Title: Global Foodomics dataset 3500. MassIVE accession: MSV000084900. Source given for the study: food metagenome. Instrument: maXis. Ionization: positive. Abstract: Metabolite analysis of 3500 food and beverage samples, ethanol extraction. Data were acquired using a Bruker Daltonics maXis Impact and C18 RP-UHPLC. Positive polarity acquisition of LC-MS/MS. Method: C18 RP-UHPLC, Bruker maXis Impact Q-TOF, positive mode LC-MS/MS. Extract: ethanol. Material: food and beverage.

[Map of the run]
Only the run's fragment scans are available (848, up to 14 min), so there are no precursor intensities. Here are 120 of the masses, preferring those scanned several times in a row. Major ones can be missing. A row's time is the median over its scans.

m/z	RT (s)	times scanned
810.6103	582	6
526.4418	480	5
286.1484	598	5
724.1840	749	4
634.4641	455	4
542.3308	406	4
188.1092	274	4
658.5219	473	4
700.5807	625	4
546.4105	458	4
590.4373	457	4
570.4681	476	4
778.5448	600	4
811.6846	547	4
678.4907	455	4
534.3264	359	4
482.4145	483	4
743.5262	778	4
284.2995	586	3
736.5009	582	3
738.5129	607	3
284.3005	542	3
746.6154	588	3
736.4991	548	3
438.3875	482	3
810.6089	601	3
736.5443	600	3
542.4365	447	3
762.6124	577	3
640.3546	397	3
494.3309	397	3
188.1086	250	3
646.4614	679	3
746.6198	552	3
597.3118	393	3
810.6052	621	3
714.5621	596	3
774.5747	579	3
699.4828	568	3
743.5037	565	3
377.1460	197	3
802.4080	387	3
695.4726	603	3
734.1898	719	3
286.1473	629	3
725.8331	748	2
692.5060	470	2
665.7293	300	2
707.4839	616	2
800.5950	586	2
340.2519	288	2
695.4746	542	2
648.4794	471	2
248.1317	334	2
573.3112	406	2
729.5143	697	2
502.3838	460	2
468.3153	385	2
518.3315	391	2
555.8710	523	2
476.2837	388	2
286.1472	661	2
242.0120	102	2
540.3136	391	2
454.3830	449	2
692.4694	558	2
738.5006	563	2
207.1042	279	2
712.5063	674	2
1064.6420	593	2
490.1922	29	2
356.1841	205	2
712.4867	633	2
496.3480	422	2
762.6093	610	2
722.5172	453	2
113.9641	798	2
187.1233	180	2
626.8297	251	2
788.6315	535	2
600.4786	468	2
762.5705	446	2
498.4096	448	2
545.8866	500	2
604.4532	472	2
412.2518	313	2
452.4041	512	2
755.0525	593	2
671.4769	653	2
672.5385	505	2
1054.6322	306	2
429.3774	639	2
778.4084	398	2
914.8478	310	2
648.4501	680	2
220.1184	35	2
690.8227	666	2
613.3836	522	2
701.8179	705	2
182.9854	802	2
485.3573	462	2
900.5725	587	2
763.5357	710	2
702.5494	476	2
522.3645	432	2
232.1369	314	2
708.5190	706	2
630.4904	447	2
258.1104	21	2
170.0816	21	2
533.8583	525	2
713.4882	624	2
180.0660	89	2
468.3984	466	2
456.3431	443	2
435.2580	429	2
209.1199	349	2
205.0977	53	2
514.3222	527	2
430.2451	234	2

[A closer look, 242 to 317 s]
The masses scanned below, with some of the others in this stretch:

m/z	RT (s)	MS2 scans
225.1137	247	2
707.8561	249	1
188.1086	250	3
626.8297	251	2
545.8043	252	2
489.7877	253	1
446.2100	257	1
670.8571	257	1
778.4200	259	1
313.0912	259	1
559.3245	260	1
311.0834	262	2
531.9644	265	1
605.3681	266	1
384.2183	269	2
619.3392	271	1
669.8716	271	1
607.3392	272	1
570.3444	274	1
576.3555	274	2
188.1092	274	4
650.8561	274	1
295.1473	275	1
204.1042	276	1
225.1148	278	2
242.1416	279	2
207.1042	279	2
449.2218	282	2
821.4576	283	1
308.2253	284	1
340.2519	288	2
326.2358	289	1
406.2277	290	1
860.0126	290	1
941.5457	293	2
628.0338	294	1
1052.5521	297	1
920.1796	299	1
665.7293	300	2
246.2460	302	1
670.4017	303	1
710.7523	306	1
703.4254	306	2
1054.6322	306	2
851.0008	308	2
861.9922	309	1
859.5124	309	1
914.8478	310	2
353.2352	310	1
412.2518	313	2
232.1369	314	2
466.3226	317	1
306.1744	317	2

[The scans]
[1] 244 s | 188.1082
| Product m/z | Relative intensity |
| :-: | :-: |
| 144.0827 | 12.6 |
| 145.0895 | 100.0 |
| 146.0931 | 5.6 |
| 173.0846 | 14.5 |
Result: Likely formula C12H13NO ([M+H]+, ion C12H14NO+).
Peak assignments: 145.0895 C10H11N+•; 173.0846 C11H11NO+•

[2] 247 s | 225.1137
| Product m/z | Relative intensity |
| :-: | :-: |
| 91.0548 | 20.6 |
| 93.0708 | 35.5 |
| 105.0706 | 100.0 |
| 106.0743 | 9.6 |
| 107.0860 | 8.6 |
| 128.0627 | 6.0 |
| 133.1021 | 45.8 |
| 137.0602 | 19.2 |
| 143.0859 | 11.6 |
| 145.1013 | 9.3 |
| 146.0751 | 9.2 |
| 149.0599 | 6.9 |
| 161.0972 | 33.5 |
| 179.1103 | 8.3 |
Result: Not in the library, but it fragments like Loliolide (CC1(C)CC(O)CC2(C)OC(=O)C=C12) offset by +27.9949 = +CO. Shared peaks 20, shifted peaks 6. Likely C12H16O4, observed as [M+H]+. The formula is firmer than the structure.
Peak assignments: 91.0548 C7H7+; 93.0708 C7H9+; 105.0706 C8H9+; 107.0860 C8H11+; 137.0602 C8H9O2+; 143.0859 C11H11+; 149.0599 C9H9O2+; 161.0972 C11H13O+

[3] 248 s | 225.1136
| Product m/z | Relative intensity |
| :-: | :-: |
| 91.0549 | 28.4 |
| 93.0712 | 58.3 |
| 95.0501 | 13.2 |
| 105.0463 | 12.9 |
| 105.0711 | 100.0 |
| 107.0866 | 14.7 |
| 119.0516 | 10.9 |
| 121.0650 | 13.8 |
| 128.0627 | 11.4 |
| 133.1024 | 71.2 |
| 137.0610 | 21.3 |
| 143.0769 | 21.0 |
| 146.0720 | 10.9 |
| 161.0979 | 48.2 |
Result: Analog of Loliolide (CC1(C)CC(O)CC2(C)OC(=O)C=C12); mass difference +27.9949, +CO. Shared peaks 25, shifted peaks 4. Likely C12H16O4, observed as [M+H]+. The formula is firmer than the structure.
Peak assignments: 91.0549 C7H7+; 93.0712 C7H9+; 95.0501 C6H7O+; 105.0711 C8H9+; 107.0866 C8H11+; 121.0650 C8H9O+; 128.0627 C10H8+•; 137.0610 C8H9O2+

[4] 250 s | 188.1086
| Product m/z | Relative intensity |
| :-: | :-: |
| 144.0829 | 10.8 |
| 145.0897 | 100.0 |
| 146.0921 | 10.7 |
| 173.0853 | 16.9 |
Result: Likely formula C12H13NO ([M+H]+, ion C12H14NO+).
Peak assignments: 145.0897 C10H11N+•; 173.0853 C11H11NO+•

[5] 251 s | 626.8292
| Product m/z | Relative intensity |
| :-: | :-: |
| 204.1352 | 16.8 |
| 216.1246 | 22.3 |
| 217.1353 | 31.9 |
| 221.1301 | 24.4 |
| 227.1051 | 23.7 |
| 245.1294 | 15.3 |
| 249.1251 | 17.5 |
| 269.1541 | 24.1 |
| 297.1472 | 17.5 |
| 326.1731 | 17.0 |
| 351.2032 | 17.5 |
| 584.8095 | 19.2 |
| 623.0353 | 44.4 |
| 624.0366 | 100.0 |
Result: Not annotated.

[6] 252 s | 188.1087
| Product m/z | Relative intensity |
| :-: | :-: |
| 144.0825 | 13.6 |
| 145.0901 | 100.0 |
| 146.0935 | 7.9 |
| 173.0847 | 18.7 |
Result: Likely formula C12H13NO ([M+H]+, ion C12H14NO+).
Peak assignments: 145.0901 C10H11N+•; 173.0847 C11H11NO+•

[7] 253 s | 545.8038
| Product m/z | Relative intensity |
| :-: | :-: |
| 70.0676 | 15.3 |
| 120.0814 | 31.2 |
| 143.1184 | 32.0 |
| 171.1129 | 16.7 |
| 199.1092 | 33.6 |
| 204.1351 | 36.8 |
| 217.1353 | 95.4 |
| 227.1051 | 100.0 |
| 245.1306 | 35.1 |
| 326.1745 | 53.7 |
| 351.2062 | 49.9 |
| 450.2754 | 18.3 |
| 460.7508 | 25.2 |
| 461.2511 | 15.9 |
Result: Small ions: 120.0814 C8H10N+.

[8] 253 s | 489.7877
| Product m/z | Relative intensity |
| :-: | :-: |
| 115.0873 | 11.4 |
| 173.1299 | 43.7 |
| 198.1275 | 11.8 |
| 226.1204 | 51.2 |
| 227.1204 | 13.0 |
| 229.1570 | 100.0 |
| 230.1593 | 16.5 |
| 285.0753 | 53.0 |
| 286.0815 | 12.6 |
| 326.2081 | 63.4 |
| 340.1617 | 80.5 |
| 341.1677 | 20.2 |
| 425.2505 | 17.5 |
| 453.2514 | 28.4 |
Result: Small ions: 115.0873 C5H11N2O+.

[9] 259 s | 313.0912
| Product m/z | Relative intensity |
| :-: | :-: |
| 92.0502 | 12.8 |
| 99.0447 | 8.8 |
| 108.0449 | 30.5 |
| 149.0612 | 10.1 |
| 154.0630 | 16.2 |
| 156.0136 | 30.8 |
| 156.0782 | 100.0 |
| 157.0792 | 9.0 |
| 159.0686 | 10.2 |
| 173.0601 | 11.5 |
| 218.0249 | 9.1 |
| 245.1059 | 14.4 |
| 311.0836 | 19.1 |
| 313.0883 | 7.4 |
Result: Best ion formula, uncertain: C14H17O8+. A better scan would help confirm this.
Peak assignments: 99.0447 C5H7O2+; 149.0612 C9H9O2+; 154.0630 C8H10O3+•; 173.0601 C11H9O2+

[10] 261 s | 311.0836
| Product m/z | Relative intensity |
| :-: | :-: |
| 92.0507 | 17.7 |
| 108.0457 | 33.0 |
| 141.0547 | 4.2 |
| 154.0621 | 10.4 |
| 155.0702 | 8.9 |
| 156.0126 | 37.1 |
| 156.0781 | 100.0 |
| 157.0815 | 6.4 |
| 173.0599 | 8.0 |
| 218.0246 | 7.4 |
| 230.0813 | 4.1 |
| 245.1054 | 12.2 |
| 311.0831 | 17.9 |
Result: Likely Sulfadimethoxine, COc1cc(NS(=O)(=O)c2ccc(N)cc2)nc(OC)n1 or a close isomer (C12H14N4O4S, [M+H]+).
Peak assignments: 92.0507 C6H6N+; 108.0457 C6H6NO+; 141.0547 C7H9O3+; 154.0621 C6H8N3O2+; 155.0702 C8H11O3+; 156.0126 C6H6NO2S+; 156.0781 C6H10N3O2+; 218.0246 C6H8N3O4S+; 245.1054 C12H13N4O2+; 311.0831 C12H15N4O4S+ precursor
Chance of each structure for C12H14N4O4S [M+H]+: Sulfadimethoxine, COc1cc(NS(=O)(=O)c2ccc(N)cc2)nc(OC)n1 (37%); Sulfadoxine, COc1ncnc(NS(=O)(=O)c2ccc(N)cc2)c1OC (11%); sulphamoprine, COc1cc(OC)nc(NS(=O)(=O)c2ccc(N)cc2)n1 (4%); not listed (48%)

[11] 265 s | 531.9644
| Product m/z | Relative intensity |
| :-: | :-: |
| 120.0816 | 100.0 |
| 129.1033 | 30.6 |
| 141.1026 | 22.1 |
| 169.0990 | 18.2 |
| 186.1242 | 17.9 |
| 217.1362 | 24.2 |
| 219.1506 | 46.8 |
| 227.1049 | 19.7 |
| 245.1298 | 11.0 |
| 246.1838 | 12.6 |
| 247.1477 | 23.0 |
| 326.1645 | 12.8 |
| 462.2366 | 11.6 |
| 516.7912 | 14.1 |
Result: Small ions: 129.1033 C6H13N2O+, 120.0816 C8H10N+.

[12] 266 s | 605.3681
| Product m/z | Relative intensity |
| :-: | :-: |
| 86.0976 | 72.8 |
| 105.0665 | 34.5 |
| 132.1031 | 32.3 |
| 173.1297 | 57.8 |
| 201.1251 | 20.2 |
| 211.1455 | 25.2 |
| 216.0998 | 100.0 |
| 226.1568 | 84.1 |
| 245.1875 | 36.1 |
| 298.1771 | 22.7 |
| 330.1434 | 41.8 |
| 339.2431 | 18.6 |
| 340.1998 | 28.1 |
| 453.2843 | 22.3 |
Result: Small ions: 132.1031 C6H14NO2+, 105.0665 C3H9N2O2+, 86.0976 C5H12N+.

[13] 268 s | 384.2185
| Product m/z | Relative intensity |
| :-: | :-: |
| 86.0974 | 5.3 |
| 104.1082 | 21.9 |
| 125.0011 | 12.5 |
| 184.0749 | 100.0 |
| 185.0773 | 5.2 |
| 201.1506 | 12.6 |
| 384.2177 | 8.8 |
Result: Small ions: 104.1082 C5H14NO+, 86.0974 C5H12N+.

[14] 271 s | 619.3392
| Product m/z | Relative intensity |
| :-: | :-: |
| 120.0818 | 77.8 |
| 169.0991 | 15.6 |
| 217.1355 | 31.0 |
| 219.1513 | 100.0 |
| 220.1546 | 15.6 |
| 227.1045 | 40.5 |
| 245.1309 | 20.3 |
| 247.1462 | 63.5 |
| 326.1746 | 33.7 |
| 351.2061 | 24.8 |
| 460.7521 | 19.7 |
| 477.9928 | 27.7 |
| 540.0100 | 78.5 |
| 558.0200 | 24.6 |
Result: Small ions: 120.0818 C8H10N+.

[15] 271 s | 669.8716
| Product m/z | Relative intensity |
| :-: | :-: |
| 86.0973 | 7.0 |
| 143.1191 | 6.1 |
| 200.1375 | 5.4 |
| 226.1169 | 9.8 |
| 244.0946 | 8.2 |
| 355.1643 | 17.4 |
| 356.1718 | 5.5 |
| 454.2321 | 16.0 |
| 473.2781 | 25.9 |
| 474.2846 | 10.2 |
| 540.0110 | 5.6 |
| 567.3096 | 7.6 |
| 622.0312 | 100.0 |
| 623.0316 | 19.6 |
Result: Small ions: 143.1191 C7H15N2O+, 86.0973 C5H12N+.

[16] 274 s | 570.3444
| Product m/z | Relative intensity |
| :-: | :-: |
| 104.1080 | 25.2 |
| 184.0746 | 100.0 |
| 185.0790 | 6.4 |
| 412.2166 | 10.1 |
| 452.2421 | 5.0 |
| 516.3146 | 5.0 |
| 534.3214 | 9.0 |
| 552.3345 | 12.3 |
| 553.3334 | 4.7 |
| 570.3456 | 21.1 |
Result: Tentatively the lipid LPC 18:1;O3 (C26H52NO10P, [M+H]+).
Peak assignments: 104.1080 C5H14NO+; 184.0746 C5H15NO4P+; 452.2421 C20H39NO8P+; 534.3214 C26H49NO8P+; 552.3345 C26H51NO9P+; 570.3456 C26H53NO10P+ precursor

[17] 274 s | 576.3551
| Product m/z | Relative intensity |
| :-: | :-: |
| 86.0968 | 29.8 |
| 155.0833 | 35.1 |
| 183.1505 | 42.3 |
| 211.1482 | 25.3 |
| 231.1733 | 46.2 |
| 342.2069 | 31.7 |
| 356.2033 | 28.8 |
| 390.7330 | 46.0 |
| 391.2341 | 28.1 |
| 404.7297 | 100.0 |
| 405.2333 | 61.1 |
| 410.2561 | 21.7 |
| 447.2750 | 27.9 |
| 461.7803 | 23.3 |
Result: Small ions: 86.0968 C5H12N+.

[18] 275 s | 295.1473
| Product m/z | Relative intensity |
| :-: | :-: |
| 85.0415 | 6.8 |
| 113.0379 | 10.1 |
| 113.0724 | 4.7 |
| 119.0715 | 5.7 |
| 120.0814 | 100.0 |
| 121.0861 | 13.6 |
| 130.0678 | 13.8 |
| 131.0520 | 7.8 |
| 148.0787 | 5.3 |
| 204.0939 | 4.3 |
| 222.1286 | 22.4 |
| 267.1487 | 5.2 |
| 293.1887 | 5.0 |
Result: Small ions: 120.0814 C8H10N+. Candidate ion formulas, none certain: C15H23N2O2S+, score 0.09.

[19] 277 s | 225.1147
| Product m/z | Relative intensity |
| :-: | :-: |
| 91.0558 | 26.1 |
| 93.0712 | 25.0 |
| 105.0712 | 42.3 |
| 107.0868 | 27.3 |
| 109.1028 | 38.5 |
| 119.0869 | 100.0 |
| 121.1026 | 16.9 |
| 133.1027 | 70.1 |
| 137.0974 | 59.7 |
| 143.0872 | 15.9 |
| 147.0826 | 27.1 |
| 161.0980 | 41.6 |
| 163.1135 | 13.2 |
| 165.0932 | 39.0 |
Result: Mass differences fit C2H4O2 to 165.0932. Small ions: 163.1135 C11H15O+, 137.0974 C9H13O+, 121.1026 C9H13+, 119.0869 C9H11+, 107.0868 C8H11+, 105.0712 C8H9+, 93.0712 C7H9+.

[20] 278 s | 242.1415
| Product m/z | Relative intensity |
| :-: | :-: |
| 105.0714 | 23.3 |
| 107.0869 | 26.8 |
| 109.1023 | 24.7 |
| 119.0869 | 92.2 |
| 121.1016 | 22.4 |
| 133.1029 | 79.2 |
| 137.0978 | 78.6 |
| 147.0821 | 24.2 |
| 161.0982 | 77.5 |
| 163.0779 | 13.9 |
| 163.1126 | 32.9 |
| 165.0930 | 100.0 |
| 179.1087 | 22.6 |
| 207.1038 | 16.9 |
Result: Small ions: 121.1016 C9H13+, 119.0869 C9H11+, 109.1023 C8H13+, 107.0869 C8H11+.

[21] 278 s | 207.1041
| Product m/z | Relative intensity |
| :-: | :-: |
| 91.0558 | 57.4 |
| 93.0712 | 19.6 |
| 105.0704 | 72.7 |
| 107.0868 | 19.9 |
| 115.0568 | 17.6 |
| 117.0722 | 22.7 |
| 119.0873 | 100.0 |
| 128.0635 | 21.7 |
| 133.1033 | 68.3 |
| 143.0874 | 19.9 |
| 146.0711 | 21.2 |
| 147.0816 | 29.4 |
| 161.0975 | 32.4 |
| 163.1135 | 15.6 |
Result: Small ions: 163.1135 C11H15O+, 107.0868 C8H11+, 93.0712 C7H9+.

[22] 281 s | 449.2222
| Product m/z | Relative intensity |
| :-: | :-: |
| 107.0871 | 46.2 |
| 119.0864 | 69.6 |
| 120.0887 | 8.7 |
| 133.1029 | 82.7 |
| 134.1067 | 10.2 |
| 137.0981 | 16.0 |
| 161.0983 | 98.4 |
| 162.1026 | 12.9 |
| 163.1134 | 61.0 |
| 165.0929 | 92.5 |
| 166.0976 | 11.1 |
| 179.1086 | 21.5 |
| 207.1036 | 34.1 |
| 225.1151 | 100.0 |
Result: Possibly a dimer of the ion at 225.1151. Small ions: 163.1134 C11H15O+, 119.0864 C9H11+.

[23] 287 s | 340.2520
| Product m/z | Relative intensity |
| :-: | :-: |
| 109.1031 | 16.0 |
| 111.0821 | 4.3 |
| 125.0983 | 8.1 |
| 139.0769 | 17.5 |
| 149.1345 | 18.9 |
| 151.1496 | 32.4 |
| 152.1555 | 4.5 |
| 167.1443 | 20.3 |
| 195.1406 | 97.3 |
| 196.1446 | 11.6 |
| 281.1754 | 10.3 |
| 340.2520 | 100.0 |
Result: Small ions: 151.1496 C11H19+, 139.0769 C8H11O2+.

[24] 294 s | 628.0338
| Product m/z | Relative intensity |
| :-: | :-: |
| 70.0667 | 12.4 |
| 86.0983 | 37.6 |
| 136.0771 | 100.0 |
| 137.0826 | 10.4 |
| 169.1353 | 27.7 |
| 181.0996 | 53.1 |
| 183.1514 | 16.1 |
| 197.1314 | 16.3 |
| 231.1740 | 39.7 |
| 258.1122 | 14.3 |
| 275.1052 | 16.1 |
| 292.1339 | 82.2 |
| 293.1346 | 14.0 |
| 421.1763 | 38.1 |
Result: Small ions: 169.1353 C9H17N2O+, 136.0771 C8H10NO+.

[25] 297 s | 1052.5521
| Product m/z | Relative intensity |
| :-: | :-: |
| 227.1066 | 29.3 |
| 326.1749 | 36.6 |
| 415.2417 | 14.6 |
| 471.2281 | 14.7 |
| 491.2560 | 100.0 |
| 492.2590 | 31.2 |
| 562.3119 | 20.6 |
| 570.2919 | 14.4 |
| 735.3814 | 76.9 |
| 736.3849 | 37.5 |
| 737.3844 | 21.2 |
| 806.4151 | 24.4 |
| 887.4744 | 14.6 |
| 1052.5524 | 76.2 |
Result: Tentatively CC(NC(=O)C(NC(=O)C(N)Cc1ccccc1)C(C)C)C(=O)N1CCCC1C(=O)NC(Cc1ccccc1)C(=O)N1CCCC1C(=O)NC(CCC(=O)O)C(=O)NC(C(=O)NC(Cc1ccccc1)C(=O)O)C(C)C or a related isomer (C55H73N9O12, [M+H]+).

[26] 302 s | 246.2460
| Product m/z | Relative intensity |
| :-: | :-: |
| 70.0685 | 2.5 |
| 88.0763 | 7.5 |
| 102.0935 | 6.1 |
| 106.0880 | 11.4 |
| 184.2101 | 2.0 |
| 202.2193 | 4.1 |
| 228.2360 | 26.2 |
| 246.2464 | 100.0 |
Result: Mass differences fit H2O to 228.2360.

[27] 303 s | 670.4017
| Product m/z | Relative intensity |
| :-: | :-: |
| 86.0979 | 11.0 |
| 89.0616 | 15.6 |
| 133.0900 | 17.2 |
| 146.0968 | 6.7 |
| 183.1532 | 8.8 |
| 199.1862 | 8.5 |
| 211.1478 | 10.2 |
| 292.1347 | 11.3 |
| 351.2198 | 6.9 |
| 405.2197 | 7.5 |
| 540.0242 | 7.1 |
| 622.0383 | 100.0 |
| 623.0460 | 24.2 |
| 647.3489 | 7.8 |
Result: Small ions: 146.0968 C10H12N+.

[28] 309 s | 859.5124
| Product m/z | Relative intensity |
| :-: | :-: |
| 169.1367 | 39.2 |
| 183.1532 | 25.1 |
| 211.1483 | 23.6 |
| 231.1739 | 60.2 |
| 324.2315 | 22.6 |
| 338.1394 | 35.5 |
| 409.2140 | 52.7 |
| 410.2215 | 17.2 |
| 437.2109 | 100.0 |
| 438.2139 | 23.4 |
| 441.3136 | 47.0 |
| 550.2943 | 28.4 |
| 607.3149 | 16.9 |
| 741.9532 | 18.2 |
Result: No confident match or formula.

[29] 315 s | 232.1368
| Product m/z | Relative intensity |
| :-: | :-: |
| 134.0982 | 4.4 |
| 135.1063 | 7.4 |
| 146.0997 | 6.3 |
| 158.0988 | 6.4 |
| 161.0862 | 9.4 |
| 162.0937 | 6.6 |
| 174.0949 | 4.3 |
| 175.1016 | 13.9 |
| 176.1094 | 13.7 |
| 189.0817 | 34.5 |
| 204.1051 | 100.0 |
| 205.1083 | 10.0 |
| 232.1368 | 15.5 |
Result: Candidate ion formulas, none certain: C11H22NO2S+, score 0.44.

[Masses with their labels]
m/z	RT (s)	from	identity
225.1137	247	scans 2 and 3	probably C12H16O4 [M+H]+
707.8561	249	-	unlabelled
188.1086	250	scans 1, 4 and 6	probably C12H13NO [M+H]+
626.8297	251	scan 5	unlabelled
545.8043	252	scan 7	unlabelled
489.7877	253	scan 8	unlabelled
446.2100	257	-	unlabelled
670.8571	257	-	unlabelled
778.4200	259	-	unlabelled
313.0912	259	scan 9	tentatively C14H17O8+
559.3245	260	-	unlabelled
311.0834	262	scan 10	likely Sulfadimethoxine or an isomer, C12H14N4O4S [M+H]+, often an added standard
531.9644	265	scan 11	unlabelled
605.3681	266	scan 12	unlabelled
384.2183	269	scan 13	unlabelled
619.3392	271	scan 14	unlabelled
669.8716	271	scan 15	unlabelled
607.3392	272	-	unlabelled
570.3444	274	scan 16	tentatively LPC 18:1;O3, C26H52NO10P [M+H]+
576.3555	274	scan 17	unlabelled
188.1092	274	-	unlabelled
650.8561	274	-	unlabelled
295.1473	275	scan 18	unlabelled
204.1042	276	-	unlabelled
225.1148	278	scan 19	unlabelled
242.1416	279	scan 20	unlabelled
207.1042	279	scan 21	unlabelled
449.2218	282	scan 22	unlabelled
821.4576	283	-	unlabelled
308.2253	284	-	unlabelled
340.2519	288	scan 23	unlabelled
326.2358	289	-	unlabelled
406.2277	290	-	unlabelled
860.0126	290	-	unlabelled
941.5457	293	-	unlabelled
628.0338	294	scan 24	unlabelled
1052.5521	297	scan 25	tentatively CC(NC(=O)C(NC(=O)C(N)Cc1ccccc1)C(C)C)C(=O)N1CCCC1C(=O)NC(Cc1ccccc1)C(=O)N1CCCC1C(=O)NC(CCC(=O)O)C(=O)NC(C(=O)NC(Cc1ccccc1)C(=O)O)C(C)C or an isomer, C55H73N9O12 [M+H]+
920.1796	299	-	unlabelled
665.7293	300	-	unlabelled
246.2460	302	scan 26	unlabelled
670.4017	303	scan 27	unlabelled
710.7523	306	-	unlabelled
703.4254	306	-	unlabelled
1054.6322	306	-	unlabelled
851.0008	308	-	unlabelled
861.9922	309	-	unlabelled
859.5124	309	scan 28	unlabelled
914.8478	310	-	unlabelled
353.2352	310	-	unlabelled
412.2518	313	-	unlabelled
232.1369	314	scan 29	unlabelled
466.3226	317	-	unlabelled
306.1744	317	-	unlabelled